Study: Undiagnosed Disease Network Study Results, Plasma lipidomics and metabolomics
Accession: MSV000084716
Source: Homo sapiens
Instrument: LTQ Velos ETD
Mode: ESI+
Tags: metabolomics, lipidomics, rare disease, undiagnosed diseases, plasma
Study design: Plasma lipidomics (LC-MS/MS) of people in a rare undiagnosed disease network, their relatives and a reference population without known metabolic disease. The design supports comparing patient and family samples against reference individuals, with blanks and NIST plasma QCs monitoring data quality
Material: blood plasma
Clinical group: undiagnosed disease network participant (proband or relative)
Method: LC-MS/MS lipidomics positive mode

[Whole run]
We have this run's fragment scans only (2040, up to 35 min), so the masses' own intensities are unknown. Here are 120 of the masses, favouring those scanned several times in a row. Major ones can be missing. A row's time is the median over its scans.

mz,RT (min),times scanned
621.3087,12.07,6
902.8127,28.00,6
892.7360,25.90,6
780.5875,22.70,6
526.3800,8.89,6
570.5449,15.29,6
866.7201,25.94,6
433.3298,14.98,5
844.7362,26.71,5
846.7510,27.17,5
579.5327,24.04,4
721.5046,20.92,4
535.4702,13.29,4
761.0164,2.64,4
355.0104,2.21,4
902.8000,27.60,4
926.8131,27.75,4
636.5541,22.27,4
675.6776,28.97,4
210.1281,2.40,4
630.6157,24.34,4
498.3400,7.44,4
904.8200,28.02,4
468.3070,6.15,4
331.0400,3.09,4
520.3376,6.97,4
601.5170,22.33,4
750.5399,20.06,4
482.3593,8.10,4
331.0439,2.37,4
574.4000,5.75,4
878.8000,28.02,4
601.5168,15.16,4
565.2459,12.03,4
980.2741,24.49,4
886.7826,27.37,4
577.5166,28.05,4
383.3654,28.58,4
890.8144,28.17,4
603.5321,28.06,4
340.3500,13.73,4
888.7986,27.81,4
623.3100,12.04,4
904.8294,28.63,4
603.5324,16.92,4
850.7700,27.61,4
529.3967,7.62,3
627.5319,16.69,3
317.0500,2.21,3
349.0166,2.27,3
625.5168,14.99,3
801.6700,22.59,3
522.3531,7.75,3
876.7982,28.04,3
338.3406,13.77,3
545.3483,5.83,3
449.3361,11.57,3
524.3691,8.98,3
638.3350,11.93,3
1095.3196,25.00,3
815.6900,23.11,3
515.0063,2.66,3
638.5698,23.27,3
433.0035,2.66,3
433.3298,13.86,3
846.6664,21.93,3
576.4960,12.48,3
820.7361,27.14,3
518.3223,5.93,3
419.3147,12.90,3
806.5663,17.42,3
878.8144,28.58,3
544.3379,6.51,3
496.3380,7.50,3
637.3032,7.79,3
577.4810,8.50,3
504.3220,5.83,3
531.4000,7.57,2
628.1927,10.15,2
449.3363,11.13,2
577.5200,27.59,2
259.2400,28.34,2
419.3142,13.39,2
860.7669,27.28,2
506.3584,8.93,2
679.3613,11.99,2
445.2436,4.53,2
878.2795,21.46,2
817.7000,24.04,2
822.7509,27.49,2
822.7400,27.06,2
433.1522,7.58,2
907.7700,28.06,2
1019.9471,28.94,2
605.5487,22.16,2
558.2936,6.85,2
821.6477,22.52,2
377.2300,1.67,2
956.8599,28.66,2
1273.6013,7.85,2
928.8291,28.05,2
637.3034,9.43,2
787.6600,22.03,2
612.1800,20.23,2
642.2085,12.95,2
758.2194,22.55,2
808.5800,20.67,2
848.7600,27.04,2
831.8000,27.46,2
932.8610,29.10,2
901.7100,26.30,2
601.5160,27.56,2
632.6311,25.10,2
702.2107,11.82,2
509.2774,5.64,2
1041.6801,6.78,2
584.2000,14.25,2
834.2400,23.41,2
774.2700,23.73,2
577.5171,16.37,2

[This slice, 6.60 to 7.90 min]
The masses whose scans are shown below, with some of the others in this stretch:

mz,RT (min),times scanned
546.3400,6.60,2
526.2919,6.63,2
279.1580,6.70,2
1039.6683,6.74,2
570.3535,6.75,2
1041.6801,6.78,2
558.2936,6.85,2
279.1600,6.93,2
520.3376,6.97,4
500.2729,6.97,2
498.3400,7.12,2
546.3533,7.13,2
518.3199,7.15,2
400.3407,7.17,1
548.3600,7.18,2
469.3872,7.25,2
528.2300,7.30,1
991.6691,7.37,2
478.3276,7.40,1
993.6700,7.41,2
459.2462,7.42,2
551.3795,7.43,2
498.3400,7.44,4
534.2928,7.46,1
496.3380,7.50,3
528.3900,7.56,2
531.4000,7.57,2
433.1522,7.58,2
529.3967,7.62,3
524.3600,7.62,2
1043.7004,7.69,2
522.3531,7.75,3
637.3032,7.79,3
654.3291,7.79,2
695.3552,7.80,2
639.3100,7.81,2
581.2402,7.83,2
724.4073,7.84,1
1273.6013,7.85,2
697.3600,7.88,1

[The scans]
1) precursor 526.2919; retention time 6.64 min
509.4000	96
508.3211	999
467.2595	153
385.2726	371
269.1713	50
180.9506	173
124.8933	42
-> Tentative composition C30H36N7O2+. This scan alone may not settle the call.

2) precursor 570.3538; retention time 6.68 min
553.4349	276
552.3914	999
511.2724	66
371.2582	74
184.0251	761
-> Tentative composition C30H53NO7P+. This scan alone may not settle the call. Much of the strong signal is not assigned to this ion.

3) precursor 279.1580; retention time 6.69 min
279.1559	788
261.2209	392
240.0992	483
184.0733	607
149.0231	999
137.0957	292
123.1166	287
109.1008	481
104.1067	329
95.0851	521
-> Fragments with one fitting formula: 137.0957 C9H13O+, 123.1166 C9H15+, 109.1008 C8H13+, 104.1067 C5H14NO+, 95.0851 C7H11+.

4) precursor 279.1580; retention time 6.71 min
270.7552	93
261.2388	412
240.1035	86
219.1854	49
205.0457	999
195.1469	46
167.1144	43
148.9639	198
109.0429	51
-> Composition C16H23O4+; not identified further. This scan alone may not settle the call. Much of the strong signal is not assigned to this ion.

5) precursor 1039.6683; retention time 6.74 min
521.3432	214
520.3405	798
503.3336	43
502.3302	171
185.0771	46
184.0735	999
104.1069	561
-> Tentative composition C52H101N2O14P2+. Class: Glycerophospholipids.
Annotated peaks: 104.1069 = C5H14NO+ | 184.0735 = C5H15NO4P+

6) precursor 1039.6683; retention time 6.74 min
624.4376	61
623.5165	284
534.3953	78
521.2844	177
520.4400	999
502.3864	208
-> Tentative composition C52H101N2O14P2+. This scan alone may not settle the call. Much of the strong signal is not assigned to this ion.

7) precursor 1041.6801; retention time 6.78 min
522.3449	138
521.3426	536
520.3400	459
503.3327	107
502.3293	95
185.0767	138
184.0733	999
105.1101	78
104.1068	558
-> Tentative composition C52H101N2O14P2+. What was isolated is the M+2 isotope of that ion.

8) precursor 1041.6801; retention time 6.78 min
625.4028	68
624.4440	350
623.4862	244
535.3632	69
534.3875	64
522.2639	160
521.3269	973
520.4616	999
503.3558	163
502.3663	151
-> Tentative composition C52H101N2O14P2+. What was isolated is the M+2 isotope of that ion.

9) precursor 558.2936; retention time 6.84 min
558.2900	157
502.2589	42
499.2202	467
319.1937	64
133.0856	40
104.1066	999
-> Probably LPC 18:2, C26H50NO7P, as [M+K]+. Another ion of the same compound would help confirm this.
Annotated peaks: 104.1066 = C5H14NO+ | 499.2202 = C23H41KO7P+ (C3H9N lost) | 558.2900 = precursor

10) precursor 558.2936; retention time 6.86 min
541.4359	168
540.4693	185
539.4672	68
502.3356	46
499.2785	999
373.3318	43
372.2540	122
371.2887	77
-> Composition C26H50KNO7P+; not identified further. Another ion of the same compound would help confirm this.

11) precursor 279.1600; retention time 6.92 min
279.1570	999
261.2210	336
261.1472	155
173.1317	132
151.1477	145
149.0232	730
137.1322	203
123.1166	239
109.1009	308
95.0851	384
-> Fragments with one fitting formula: 173.1317 C13H17+, 151.1477 C11H19+, 137.1322 C10H17+, 123.1166 C9H15+, 109.1009 C8H13+, 95.0851 C7H11+.

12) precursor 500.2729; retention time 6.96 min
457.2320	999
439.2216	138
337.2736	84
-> Tentatively the lipid LPE 18:2 (C23H44NO7P, [M+Na]+).
Annotated peaks: 337.2736 = C21H37O3+ | 439.2216 = C21H37NaO6P+ (C2H7NO lost) | 457.2320 = C21H39NaO7P+ (C2H5N lost)

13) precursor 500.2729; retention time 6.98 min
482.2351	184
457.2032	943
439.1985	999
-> Composition C23H44NNaO7P+; not identified further. This scan alone may not settle the call. Much of the strong signal is not assigned to this ion.

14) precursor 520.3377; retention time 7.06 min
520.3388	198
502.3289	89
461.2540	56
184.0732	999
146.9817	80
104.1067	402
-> Likely formula C26H50NO7P ([M+H]+, ion C26H51NO7P+).
Annotated peaks: 104.1067 = C5H14NO+ | 184.0732 = C5H15NO4P+ | 502.3289 = C26H49NO6P+ (H2O lost) | 520.3388 = precursor

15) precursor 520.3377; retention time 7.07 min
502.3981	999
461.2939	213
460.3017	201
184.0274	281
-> Composition C26H51NO7P+; not identified further. This scan alone may not settle the call. Much of the strong signal is not assigned to this ion.

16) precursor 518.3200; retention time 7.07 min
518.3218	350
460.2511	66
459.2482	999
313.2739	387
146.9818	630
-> Tentatively the lipid LPC 16:0 (C24H50NO7P, [M+Na]+).
Annotated peaks: 146.9818 = C2H5NaO4P+ | 313.2739 = C19H37O3+ | 459.2482 = C21H41NaO7P+ (C3H9N lost) | 518.3218 = precursor

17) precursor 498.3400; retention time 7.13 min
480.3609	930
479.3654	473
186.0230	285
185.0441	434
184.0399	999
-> Tentative composition C27H48NO7+. Much of the strong signal is not assigned to this ion.

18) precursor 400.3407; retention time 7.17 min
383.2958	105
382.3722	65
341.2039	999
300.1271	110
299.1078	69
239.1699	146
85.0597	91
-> Composition C23H46NO4+; not identified further. This scan alone may not settle the call. Much of the strong signal is not assigned to this ion.

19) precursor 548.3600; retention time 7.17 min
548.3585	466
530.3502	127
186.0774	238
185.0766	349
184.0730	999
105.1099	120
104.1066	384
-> Tentative composition C28H53NO7P+. What was isolated is the M+2 isotope of that ion.

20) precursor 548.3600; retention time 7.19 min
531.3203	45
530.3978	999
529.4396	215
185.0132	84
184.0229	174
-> Tentative composition C28H53NO7P+. What was isolated is the M+2 isotope of that ion.

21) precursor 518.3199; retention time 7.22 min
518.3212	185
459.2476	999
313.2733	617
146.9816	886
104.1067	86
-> Tentatively the lipid LPC 16:0 (C24H50NO7P, [M+Na]+).
Annotated peaks: 104.1067 = C5H14NO+ | 146.9816 = C2H5NaO4P+ | 313.2733 = C19H37O3+ | 459.2476 = C21H41NaO7P+ (C3H9N lost) | 518.3212 = precursor

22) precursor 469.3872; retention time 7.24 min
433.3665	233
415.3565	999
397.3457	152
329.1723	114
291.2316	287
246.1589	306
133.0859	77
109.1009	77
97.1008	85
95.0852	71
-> Likely formula C28H52O5 ([M+H]+, ion C28H53O5+).
Annotated peaks: 95.0852 = C7H11+ | 97.1008 = C7H13+ | 109.1009 = C8H13+ | 397.3457 = C28H45O+ | 415.3565 = C28H47O2+ (3 H2O lost) | 433.3665 = C28H49O3+ (2 H2O lost)

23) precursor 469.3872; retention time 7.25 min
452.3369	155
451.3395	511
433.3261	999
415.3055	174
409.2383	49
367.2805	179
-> Tentative composition C28H53O5+. This scan alone may not settle the call. Much of the strong signal is not assigned to this ion.

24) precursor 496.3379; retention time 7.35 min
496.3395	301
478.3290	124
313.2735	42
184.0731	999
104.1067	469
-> lysophosphatidylcholine; LPC 16:0; C24H50NO7P; [M+H]+.
Annotated peaks: 104.1067 = C5H14NO+ | 184.0731 = C5H15NO4P+ | 313.2735 = C19H37O3+ | 478.3290 = C24H49NO6P+ (H2O lost) | 496.3395 = precursor

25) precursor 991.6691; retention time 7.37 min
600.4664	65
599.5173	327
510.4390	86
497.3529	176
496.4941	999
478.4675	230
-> Composition C48H101N2O14P2+; not identified further. This scan alone may not settle the call.

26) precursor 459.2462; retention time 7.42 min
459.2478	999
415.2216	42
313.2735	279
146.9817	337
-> Tentatively C=COP(=O)(O)OCC(O)COC(=O)CCCCCCCCCCCCCCC or a related isomer (C21H41O7P, [M+Na]+).
Annotated peaks: 146.9817 = C2H5NaO4P+ | 313.2735 = C19H37O3+ | 415.2216 = C19H37NaO6P+ (C2H4O lost) | 459.2478 = precursor
Possible structures for C21H41O7P [M+Na]+ (probability): C=COP(=O)(O)OCC(O)COC(=O)CCCCCCCCCCCCCCC 0.25 | CCCCCCCCCCCCCCCC(=O)OCC(O)COP1(=O)OCCO1 (in silico) 0.10 | none of these 0.65

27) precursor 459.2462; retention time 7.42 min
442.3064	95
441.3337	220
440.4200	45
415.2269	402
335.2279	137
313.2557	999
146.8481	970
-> Tentative composition C21H41NaO7P+. This scan alone may not settle the call.

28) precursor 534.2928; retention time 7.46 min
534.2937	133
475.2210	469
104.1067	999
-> Appears at about the same time as scan 24, and the two masses fit one molecule, C24H50NO7P, as [M+H]+ there and [M+K]+ here. Tentatively the lipid LPC 16:0 (C24H50NO7P, [M+K]+).
Annotated peaks: 104.1067 = C5H14NO+ | 475.2210 = C21H41KO7P+ (C3H9N lost) | 534.2937 = precursor

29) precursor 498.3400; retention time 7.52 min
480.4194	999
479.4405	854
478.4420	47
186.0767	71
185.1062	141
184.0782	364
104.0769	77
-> Tentative composition C27H48NO7+. This scan alone may not settle the call. Much of the strong signal is not assigned to this ion.

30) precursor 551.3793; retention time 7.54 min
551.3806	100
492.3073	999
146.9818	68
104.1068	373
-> Precursor loses C3H9N to 492.3073. Fragments with one fitting formula: 104.1068 C5H14NO+.

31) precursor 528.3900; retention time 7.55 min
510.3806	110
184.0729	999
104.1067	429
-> Precursor loses H2O to 510.3806. Formula candidates: C28H55N3O4P+, score 0.61; C33H51N3NaO+, score 0.19. If right, neutral C28H54N3O4P, [M+H]+. If C28H55N3O4P+: assigned product ions: 510.3806 C28H53N3O3P+, 184.0729 C5H15NO4P+, 104.1067 C5H14NO+.

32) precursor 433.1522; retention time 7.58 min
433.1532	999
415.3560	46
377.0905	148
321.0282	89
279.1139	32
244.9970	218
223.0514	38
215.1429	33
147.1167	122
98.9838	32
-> Precursor loses C4H8 to 377.0905. Fragments with one fitting formula: 147.1167 C11H15+. Formula candidates: C19H31O7P2+, score 0.18.

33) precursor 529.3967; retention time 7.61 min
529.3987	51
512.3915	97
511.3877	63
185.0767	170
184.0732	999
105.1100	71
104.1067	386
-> Fragments with one fitting formula: 104.1067 C5H14NO+. Formula candidates: C25H58N2O7P+, score 0.28.

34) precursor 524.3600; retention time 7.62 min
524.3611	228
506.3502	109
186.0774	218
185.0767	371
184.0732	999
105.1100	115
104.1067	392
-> Composition C26H53NO7P+; not identified further. What was isolated is the M+2 isotope of that ion.

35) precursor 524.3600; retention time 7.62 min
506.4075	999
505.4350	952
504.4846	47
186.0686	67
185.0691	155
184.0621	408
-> Composition C26H53NO7P+; not identified further. What was isolated is the M+2 isotope of that ion.

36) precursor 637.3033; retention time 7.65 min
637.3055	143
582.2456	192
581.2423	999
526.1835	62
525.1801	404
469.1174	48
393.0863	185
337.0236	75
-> Tentative composition C33H51O8P2+.
Annotated peaks: 337.0236 = C11H15O8P2+ | 393.0863 = C15H23O8P2+ | 469.1174 = C21H27O8P2+ | 525.1801 = C25H35O8P2+ | 581.2423 = C29H43O8P2+ (C4H8 lost) | 637.3055 = precursor
Possible structures for C33H50O8P2 [M+H]+ (probability): CC(C)(C)c1ccc(OP2(=O)OCC3(CO2)COP(=O)(Oc2ccc(C(C)(C)C)cc2C(C)(C)C)OC3)c(C(C)(C)C)c1 0.47 | none of these 0.53

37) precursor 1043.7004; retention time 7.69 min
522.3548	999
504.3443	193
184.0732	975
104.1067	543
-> Composition C52H105N2O14P2+; not identified further.
Annotated peaks: 104.1067 = C5H14NO+ | 184.0732 = C5H15NO4P+ | 504.3443 = C26H51NO6P+

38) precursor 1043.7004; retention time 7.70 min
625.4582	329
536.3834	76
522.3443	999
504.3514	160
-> Composition C52H105N2O14P2+; not identified further. This scan alone may not settle the call. Much of the strong signal is not assigned to this ion.

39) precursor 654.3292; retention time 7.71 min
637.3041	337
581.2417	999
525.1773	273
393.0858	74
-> Tentative composition C33H54NO8P2+.
Annotated peaks: 393.0858 = C15H23O8P2+ | 581.2417 = C29H43O8P2+ (C4H11N lost) | 637.3041 = C33H51O8P2+ (NH3 lost)
Possible structures for C33H50O8P2 [M+NH4]+ (probability): CC(C)(C)c1ccc(OP2(=O)OCC3(CO2)COP(=O)(Oc2ccc(C(C)(C)C)cc2C(C)(C)C)OC3)c(C(C)(C)C)c1 0.33 | none of these 0.67

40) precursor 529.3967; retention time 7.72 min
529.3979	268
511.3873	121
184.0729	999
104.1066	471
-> Precursor loses H2O to 511.3873. Formula candidates: C32H53N2O4+, score 0.61; C25H58N2O7P+, score 0.35. If right, neutral C32H52N2O4, [M+H]+. If C32H53N2O4+: fragment formulas: 511.3873 C32H51N2O3+, 104.1066 C5H14NO+.

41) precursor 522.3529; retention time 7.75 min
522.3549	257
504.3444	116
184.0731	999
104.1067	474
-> LPC 18:1, C26H52NO7P, [M+H]+; lysophosphatidylcholine by its class-specific fragments.
Annotated peaks: 104.1067 = C5H14NO+ | 184.0731 = C5H15NO4P+ | 504.3444 = C26H51NO6P+ (H2O lost) | 522.3549 = precursor

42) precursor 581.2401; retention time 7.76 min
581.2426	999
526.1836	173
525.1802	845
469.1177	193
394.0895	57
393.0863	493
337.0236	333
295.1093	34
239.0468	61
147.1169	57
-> Precursor loses C4H8 to 525.1802. Fragments with one fitting formula: 147.1169 C11H15+.

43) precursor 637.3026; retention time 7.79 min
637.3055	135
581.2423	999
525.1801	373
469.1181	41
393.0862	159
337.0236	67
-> Tentative composition C33H51O8P2+. Another ion of the same compound would help confirm this.
Annotated peaks: 337.0236 = C11H15O8P2+ | 393.0862 = C15H23O8P2+ | 469.1181 = C21H27O8P2+ | 525.1801 = C25H35O8P2+ | 581.2423 = C29H43O8P2+ (C4H8 lost) | 637.3055 = precursor

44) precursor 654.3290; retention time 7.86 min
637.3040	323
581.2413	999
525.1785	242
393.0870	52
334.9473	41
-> Tentative composition C33H54NO8P2+.
Annotated peaks: 393.0870 = C15H23O8P2+ | 525.1785 = C25H35O8P2+ | 581.2413 = C29H43O8P2+ (C4H11N lost) | 637.3040 = C33H51O8P2+ (NH3 lost)
Possible structures for C33H50O8P2 [M+NH4]+ (probability): CC(C)(C)c1ccc(OP2(=O)OCC3(CO2)COP(=O)(Oc2ccc(C(C)(C)C)cc2C(C)(C)C)OC3)c(C(C)(C)C)c1 0.33 | none of these 0.67

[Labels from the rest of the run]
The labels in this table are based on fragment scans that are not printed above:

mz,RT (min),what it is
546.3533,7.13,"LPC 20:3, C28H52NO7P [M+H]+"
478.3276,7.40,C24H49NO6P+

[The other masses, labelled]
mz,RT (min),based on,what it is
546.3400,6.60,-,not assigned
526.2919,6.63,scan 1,tentatively C30H36N7O2+
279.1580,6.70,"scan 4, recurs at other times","probably C16H23O4+ (the spectrum may be mixed) (perhaps background, or a peak's tail)"
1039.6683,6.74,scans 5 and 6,tentatively C52H101N2O14P2+
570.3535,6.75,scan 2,tentatively C30H53NO7P+ (the spectrum may be mixed)
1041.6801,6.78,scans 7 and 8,perhaps an isotope peak of C52H101N2O14P2+
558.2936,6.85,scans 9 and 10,"likely LPC 18:2, C26H50NO7P [M+K]+"
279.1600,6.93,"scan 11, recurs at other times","not assigned (perhaps background, or a peak's tail)"
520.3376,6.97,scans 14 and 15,probably C26H50NO7P [M+H]+
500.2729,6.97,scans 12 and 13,"tentatively LPE 18:2, C23H44NO7P [M+Na]+"
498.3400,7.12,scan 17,tentatively C27H48NO7+ (the spectrum may be mixed)
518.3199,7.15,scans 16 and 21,"tentatively LPC 16:0, C24H50NO7P [M+Na]+"
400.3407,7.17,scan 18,probably C23H46NO4+ (the spectrum may be mixed)
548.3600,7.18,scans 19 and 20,perhaps an isotope peak of C28H53NO7P+
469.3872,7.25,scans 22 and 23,probably C28H52O5 [M+H]+
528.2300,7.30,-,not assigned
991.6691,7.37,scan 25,probably C48H101N2O14P2+
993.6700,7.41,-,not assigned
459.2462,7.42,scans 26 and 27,"tentatively C=COP(=O)(O)OCC(O)COC(=O)CCCCCCCCCCCCCCC or an isomer, C21H41O7P [M+Na]+"
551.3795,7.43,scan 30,not assigned
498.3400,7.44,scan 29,tentatively C27H48NO7+ (the spectrum may be mixed)
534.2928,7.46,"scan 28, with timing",probably [M+K]+ of the molecule that gives 496.3380 (LPC 16:0)
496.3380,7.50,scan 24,"LPC 16:0, C24H50NO7P [M+H]+"
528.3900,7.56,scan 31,not assigned
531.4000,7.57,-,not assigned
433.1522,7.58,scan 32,not assigned
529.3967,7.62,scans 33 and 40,not assigned
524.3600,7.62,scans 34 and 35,perhaps an isotope peak of C26H53NO7P+
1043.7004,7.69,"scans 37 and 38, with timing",probably [2M+H]+ of the molecule that gives 522.3531 (LPC 18:1)
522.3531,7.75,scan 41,"LPC 18:1, C26H52NO7P [M+H]+"
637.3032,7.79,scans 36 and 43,tentatively C33H51O8P2+
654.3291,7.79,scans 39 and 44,tentatively C33H54NO8P2+
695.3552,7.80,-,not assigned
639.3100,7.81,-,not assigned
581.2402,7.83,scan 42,not assigned
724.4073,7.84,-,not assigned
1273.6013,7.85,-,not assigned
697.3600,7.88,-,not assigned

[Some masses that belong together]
- At 7.50 min, 2 masses probably come from one molecule, LPC 16:0 (C24H50NO7P): 496.3380 [M+H]+ and 534.2928 [M+K]+.
- At 7.75 min, 2 masses probably come from one molecule, LPC 18:1 (C26H52NO7P): 522.3531 [M+H]+ and 1043.7004 [2M+H]+.